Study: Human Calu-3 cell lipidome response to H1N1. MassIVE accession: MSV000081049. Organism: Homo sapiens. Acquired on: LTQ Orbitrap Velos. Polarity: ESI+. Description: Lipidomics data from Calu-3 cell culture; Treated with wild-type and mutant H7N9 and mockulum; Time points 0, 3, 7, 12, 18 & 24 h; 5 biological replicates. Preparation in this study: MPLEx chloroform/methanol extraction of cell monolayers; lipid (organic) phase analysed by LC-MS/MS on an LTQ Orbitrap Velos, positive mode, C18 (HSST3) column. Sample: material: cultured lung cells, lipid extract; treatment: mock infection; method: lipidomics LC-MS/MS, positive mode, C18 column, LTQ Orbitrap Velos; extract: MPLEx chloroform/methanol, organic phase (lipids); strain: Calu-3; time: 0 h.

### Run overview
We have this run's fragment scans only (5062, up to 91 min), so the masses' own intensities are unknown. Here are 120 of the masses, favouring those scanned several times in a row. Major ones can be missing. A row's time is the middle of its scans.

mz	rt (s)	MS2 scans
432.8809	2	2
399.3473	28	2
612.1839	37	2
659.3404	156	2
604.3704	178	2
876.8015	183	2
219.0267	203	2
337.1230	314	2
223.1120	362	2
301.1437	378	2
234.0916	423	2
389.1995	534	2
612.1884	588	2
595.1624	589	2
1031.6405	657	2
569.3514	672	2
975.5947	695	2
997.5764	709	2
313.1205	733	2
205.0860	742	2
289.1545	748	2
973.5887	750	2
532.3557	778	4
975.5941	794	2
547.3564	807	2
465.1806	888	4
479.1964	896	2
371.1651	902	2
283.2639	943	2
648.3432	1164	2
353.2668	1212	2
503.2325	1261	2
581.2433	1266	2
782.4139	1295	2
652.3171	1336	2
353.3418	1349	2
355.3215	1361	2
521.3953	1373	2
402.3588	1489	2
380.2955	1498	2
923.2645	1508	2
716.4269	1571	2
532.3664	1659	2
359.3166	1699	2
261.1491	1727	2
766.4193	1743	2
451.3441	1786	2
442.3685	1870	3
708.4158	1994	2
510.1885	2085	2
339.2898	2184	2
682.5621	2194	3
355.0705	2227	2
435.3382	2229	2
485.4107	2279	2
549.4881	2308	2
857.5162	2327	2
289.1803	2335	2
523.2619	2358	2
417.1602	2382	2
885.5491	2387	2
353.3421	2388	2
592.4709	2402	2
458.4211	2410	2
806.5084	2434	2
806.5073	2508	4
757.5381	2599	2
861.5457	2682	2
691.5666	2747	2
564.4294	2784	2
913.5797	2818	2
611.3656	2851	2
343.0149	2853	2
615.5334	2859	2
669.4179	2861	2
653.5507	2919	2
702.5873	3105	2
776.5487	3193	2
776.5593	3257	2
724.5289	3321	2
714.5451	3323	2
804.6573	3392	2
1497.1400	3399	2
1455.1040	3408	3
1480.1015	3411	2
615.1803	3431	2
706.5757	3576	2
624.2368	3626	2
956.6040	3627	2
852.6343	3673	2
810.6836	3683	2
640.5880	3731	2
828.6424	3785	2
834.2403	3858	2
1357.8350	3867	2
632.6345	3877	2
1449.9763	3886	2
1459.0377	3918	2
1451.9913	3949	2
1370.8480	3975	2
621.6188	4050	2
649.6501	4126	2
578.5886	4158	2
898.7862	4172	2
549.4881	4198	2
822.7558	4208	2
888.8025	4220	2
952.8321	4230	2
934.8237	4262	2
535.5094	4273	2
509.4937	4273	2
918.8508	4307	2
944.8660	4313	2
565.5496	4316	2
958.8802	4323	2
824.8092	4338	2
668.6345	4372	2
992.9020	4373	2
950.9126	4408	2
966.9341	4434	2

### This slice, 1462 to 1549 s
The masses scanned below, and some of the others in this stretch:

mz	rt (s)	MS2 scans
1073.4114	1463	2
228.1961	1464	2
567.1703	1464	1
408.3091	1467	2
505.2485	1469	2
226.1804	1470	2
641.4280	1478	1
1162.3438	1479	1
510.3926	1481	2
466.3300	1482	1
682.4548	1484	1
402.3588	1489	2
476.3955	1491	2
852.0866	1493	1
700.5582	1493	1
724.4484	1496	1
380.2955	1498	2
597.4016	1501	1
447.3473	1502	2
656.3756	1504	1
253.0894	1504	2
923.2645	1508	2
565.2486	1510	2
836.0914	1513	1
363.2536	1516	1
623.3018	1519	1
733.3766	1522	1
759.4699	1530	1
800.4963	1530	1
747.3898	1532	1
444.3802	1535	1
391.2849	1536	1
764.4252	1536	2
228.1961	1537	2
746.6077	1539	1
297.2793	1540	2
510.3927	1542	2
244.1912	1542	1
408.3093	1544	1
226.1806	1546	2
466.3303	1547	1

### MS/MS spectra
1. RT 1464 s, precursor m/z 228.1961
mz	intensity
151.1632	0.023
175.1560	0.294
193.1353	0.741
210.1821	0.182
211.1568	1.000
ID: Ion formula C13H26NO2+; adduct and structure open. A better scan would help confirm this.

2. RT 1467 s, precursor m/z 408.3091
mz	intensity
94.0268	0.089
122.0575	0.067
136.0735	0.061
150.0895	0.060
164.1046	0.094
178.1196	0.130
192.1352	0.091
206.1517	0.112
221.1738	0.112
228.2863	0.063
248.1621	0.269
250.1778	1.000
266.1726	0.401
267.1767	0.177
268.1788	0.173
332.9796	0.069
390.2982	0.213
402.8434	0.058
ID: Tentative composition C22H43NNaO4+. Confidence 0.81.
Annotated peaks:
m/z 390.2982 C22H41NNaO3+ (H2O lost)
m/z 266.1726 C13H25NNaO3+ (C9H18O lost)
m/z 250.1778 C13H25NNaO2+ (C9H18O2 lost)
m/z 248.1621 C13H23NNaO2+ (C9H20O2 lost)
m/z 206.1517 C11H21NNaO+
m/z 192.1352 C10H19NNaO+
m/z 178.1196 C9H17NNaO+
m/z 164.1046 C8H15NNaO+
m/z 150.0895 C7H13NNaO+
m/z 136.0735 C6H11NNaO+
m/z 122.0575 C5H9NNaO+
m/z 94.0268 C3H5NNaO+

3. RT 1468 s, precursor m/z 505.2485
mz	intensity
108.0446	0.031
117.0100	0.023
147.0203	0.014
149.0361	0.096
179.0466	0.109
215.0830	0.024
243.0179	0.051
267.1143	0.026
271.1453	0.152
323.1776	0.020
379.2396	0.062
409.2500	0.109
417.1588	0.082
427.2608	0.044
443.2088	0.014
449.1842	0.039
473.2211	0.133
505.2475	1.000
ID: Tentative composition C24H43O7P2+. Confidence 0.77.
Annotated peaks:
m/z 505.2475 C24H43O7P2+ (precursor)
m/z 473.2211 C23H39O6P2+ (CH4O lost)
m/z 449.1842 C20H35O7P2+ (C4H8 lost)
m/z 417.1588 C19H31O6P2+ (C5H12O lost)
m/z 409.2500 C23H38O4P+ (CH5O3P lost)
m/z 379.2396 C22H36O3P+ (C2H7O4P lost)
m/z 323.1776 C18H28O3P+ (C6H15O4P lost)
m/z 271.1453 C14H24O3P+
m/z 267.1143 C14H20O3P+
m/z 243.0179 C6H13O6P2+
m/z 215.0830 C10H16O3P+
m/z 179.0466 C6H12O4P+
m/z 149.0361 C5H10O3P+
m/z 147.0203 C5H8O3P+

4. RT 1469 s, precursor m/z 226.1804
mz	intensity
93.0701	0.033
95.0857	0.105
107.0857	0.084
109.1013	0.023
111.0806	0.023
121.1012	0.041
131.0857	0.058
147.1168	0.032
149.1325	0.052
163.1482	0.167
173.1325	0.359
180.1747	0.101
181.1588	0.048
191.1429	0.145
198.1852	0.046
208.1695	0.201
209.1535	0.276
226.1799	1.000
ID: Ion formula C13H24NO2+; adduct and structure open. Confidence 1.00.
Annotated peaks:
m/z 226.1799 C13H24NO2+ (precursor)
m/z 209.1535 C13H21O2+ (NH3 lost)
m/z 208.1695 C13H22NO+ (H2O lost)
m/z 198.1852 C12H24NO+ (CO lost)
m/z 191.1429 C13H19O+ (H2O + NH3 lost)
m/z 181.1588 C12H21O+ (CH3NO lost)
m/z 180.1747 C12H22N+ (CH2O2 lost)
m/z 173.1325 C13H17+ (2 H2O + NH3 lost)
m/z 163.1482 C12H19+ (CH5NO2 lost)
m/z 149.1325 C11H17+ (C2H7NO2 lost)
m/z 147.1168 C11H15+
m/z 131.0857 C10H11+
m/z 121.1012 C9H13+ (C4H11NO2 lost)
m/z 111.0806 C7H11O+ (C6H13NO lost)
m/z 109.1013 C8H13+ (C5H11NO2 lost)
m/z 107.0857 C8H11+ (C5H13NO2 lost)
m/z 95.0857 C7H11+ (C6H13NO2 lost)
m/z 93.0701 C7H9+ (C6H15NO2 lost)

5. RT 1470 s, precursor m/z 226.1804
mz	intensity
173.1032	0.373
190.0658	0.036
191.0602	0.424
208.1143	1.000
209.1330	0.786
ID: Tentative composition C13H24NO2+. Some main peaks are unassigned, so the spectrum may be mixed.

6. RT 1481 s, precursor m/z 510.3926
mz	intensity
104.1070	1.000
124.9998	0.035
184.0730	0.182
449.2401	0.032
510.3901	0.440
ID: A weak lead: LPC O-18:0, C26H56NO6P, [M+H]+. Confidence 0.51.
Annotated peaks:
m/z 510.3901 C26H57NO6P+ (precursor)
m/z 184.0730 C5H15NO4P+
m/z 104.1070 C5H14NO+

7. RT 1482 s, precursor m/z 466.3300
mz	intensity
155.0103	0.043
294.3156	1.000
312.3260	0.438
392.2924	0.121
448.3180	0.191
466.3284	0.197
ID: Ion C23H49NO6P+, likely [M+H]+ of C23H48NO6P; structure open. Confidence 0.98. Class: Glycerophospholipids.
Annotated peaks:
m/z 466.3284 C23H49NO6P+ (precursor)
m/z 448.3180 C23H47NO5P+ (H2O lost)
m/z 392.2924 C20H43NO4P+ (C3H6O2 lost)
m/z 312.3260 C20H42NO+ (C3H7O5P lost)
m/z 294.3156 C20H40N+ (C3H9O6P lost)
m/z 155.0103 C3H8O5P+

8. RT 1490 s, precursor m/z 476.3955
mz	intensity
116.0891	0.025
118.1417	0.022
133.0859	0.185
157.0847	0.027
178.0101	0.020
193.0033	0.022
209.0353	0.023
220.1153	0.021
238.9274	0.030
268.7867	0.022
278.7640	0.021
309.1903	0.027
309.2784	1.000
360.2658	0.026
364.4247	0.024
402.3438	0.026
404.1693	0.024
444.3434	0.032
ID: Tentative composition C26H54NO6+. Some main peaks are unassigned, so the spectrum may be mixed.

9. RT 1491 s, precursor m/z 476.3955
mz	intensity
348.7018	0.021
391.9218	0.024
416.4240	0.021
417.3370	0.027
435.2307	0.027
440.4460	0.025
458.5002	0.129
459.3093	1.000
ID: Tentative composition C26H54NO6+. A better scan would help confirm this. Some main peaks are unassigned, so the spectrum may be mixed.

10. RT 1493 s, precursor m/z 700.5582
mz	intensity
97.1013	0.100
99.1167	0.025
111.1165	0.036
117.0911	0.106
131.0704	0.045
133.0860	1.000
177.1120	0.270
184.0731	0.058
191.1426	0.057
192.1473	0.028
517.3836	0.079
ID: [M+NH4]+ of C36H74O11; a weak lead is CCCCCCCCCCCCCCCCOCCOCCOCCOCCOCCOCCOCCOCCOCCOCCO or something close to it. Confidence 0.52. Class: Organooxygen compounds.
Possible structures for C36H74O11 [M+NH4]+ (probability):
CCCCCCCCCCCCCCCCOCCOCCOCCOCCOCCOCCOCCOCCOCCOCCO 49%
not listed 51%
Annotated peaks:
m/z 191.1426 C13H19O+
m/z 177.1120 C8H17O4+
m/z 133.0860 C6H13O3+
m/z 131.0704 C6H11O3+
m/z 117.0911 C6H13O2+
m/z 97.1013 C7H13+

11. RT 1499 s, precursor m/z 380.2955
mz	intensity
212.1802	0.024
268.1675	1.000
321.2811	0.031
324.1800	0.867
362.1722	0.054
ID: Ion formula C26H38NO+; adduct and structure open. A better scan would help confirm this.

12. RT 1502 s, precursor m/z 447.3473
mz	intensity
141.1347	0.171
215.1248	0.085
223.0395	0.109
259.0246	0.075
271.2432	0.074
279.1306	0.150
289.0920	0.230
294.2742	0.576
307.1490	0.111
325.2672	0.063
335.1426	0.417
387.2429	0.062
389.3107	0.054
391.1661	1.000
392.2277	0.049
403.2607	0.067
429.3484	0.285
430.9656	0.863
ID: Tentative composition C28H47O4+.

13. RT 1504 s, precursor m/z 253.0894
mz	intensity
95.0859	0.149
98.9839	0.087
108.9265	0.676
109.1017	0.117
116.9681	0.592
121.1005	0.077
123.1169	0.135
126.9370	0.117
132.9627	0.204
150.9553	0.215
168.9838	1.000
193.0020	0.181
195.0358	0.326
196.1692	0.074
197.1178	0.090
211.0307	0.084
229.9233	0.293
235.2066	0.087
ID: Low-mass fragments fit 123.1169 C9H15+, 109.1017 C8H13+, 95.0859 C7H11+. Formula: undetermined. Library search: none.

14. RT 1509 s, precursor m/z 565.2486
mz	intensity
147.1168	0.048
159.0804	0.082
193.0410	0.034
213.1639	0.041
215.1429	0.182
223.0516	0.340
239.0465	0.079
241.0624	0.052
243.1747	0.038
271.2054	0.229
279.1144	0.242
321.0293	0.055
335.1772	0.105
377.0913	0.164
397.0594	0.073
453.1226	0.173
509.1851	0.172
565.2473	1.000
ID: Tentative composition C29H43O7P2+. Confidence 0.58.
Annotated peaks:
m/z 565.2473 C29H43O7P2+ (precursor)
m/z 509.1851 C25H35O7P2+ (C4H8 lost)
m/z 453.1226 C21H27O7P2+ (C8H16 lost)
m/z 397.0594 C17H19O7P2+ (C12H24 lost)
m/z 377.0913 C15H23O7P2+ (C14H20 lost)
m/z 335.1772 C19H28O3P+
m/z 321.0293 C11H15O7P2+
m/z 279.1144 C15H20O3P+
m/z 271.2054 C19H27O+
m/z 243.1747 C17H23O+
m/z 241.0624 C11H14O4P+
m/z 239.0465 C11H12O4P+
m/z 223.0516 C11H12O3P+
m/z 215.1429 C15H19O+
m/z 213.1639 C16H21+
m/z 159.0804 C11H11O+
m/z 147.1168 C11H15+

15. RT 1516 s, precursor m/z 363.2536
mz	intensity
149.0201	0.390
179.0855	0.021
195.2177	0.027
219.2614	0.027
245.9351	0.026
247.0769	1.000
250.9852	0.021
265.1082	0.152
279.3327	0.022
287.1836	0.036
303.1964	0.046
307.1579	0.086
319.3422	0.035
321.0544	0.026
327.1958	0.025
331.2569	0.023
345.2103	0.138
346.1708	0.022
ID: Tentative composition C22H35O4+. A better scan would help confirm this. Some main peaks are unassigned, so the spectrum may be mixed.

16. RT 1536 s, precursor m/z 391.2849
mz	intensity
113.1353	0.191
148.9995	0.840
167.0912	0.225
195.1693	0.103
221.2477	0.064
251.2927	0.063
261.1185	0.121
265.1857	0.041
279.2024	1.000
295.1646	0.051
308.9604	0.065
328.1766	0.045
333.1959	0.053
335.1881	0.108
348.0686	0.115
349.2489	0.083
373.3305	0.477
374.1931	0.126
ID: Tentative composition C24H39O4+. A better scan would help confirm this. Some main peaks are unassigned, so the spectrum may be mixed.

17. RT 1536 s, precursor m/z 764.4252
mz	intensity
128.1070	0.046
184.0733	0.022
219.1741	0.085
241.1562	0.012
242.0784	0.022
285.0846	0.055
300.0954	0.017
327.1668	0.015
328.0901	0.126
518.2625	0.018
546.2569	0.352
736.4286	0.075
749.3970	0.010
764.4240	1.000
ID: Tentative composition C44H59N3NaO7+. Confidence 0.50.
Annotated peaks:
m/z 764.4240 C44H59N3NaO7+ (precursor)
m/z 736.4286 C43H59N3NaO6+ (CO lost)
m/z 546.2569 C29H37N3NaO6+
m/z 518.2625 C28H37N3NaO5+
m/z 328.0901 C14H15N3NaO5+
m/z 327.1668 C17H24N2NaO3+
m/z 300.0954 C13H15N3NaO4+
m/z 285.0846 C13H14N2NaO4+
m/z 219.1741 C15H23O+
m/z 128.1070 C7H14NO+

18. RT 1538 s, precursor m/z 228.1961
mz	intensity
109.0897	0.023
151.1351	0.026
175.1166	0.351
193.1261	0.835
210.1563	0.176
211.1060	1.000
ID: Tentative composition C13H26NO2+. A better scan would help confirm this. Some main peaks are unassigned, so the spectrum may be mixed.

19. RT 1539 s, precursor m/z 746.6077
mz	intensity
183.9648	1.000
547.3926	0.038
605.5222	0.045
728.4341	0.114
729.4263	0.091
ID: Tentative composition C42H85NO7P+. A better scan would help confirm this. Confidence 0.78.
Annotated peaks:
m/z 183.9648 C2H3NO7P+

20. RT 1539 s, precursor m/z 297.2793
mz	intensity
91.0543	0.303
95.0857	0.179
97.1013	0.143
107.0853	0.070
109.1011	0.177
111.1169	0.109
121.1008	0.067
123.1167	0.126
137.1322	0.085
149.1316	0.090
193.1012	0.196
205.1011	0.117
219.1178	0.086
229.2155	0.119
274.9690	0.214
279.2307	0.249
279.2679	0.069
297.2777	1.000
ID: Ion C19H37O2+, likely [M+H]+ of C19H36O2; structure open. Confidence 0.88.
Annotated peaks:
m/z 297.2777 C19H37O2+ (precursor)
m/z 279.2679 C19H35O+ (H2O lost)
m/z 229.2155 C14H29O2+ (C5H8 lost)
m/z 137.1322 C10H17+ (C9H20O2 lost)
m/z 123.1167 C9H15+ (C10H22O2 lost)
m/z 121.1008 C9H13+
m/z 111.1169 C8H15+ (C11H22O2 lost)
m/z 109.1011 C8H13+ (C11H24O2 lost)
m/z 107.0853 C8H11+
m/z 97.1013 C7H13+
m/z 95.0857 C7H11+
m/z 91.0543 C7H7+

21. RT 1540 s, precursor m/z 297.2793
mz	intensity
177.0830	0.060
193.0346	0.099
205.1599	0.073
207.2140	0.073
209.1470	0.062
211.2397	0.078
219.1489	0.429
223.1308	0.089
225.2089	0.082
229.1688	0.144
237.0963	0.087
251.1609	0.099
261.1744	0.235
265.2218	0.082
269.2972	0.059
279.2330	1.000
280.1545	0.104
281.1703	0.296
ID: Ion formula C19H37O2+; adduct and structure open. A better scan would help confirm this. Some main peaks are unassigned, so the spectrum may be mixed.

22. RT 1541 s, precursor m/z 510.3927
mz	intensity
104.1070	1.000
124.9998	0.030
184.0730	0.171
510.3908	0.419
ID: Probably LPC O-18:0, C26H56NO6P, as [M+H]+. Confidence 0.75.
Annotated peaks:
m/z 510.3908 C26H57NO6P+ (precursor)
m/z 184.0730 C5H15NO4P+
m/z 104.1070 C5H14NO+

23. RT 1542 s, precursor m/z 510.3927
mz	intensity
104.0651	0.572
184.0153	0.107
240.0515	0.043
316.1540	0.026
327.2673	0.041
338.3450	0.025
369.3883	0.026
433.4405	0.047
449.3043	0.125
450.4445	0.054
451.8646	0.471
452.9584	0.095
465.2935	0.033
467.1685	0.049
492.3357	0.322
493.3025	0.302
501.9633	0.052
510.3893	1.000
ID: Ion formula C26H57NO6P+; adduct and structure open. A better scan would help confirm this. Some main peaks are unassigned, so the spectrum may be mixed.

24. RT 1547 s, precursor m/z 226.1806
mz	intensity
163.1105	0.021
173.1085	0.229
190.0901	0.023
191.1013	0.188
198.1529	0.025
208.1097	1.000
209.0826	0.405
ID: Tentative composition C13H24NO2+. A better scan would help confirm this. Some main peaks are unassigned, so the spectrum may be mixed.

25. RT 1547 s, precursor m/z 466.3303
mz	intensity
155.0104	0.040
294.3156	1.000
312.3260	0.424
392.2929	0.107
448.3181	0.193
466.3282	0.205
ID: Ion C23H49NO6P+, likely [M+H]+ of C23H48NO6P; structure open. Confidence 0.98. Class: Glycerophospholipids.
Annotated peaks:
m/z 466.3282 C23H49NO6P+ (precursor)
m/z 448.3181 C23H47NO5P+ (H2O lost)
m/z 392.2929 C20H43NO4P+ (C3H6O2 lost)
m/z 312.3260 C20H42NO+ (C3H7O5P lost)
m/z 294.3156 C20H40N+ (C3H9O6P lost)

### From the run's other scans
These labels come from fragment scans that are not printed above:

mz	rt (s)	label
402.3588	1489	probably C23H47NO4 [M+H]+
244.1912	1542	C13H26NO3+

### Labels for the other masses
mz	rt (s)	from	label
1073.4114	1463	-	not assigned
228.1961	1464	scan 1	probably C13H26NO2+
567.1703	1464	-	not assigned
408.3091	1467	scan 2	tentatively C22H43NNaO4+
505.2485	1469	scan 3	tentatively C24H43O7P2+
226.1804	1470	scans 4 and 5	C13H24NO2+
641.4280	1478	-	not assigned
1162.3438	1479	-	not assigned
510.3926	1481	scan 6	tentatively LPC O-18:0, C26H56NO6P [M+H]+
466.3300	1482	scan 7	probably C23H48NO6P [M+H]+
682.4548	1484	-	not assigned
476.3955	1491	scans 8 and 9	tentatively C26H54NO6+ (the spectrum may be mixed)
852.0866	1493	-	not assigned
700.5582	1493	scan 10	tentatively CCCCCCCCCCCCCCCCOCCOCCOCCOCCOCCOCCOCCOCCOCCOCCO or an isomer, C36H74O11 [M+NH4]+, usually a lab contaminant
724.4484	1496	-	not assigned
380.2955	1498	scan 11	probably C26H38NO+
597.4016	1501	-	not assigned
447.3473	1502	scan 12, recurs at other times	tentatively C28H47O4+ (perhaps background, or a peak's tail)
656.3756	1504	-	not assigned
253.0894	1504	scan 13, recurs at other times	not assigned (perhaps background, or a peak's tail)
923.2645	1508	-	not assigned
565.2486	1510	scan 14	tentatively C29H43O7P2+
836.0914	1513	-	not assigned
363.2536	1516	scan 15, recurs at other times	tentatively C22H35O4+ (the spectrum may be mixed) (perhaps background, or a peak's tail)
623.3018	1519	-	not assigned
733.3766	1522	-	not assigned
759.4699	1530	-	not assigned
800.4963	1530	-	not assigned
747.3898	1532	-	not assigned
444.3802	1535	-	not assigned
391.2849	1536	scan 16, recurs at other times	tentatively C24H39O4+ (the spectrum may be mixed) (perhaps background, or a peak's tail)
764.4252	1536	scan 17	tentatively C44H59N3NaO7+
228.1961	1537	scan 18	tentatively C13H26NO2+ (the spectrum may be mixed)
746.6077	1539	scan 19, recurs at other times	tentatively C42H85NO7P+ (perhaps background, or a peak's tail)
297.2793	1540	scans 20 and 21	probably C19H36O2 [M+H]+
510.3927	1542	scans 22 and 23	likely LPC O-18:0, C26H56NO6P [M+H]+
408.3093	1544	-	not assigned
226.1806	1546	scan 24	tentatively C13H24NO2+ (the spectrum may be mixed)
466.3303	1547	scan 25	probably C23H48NO6P [M+H]+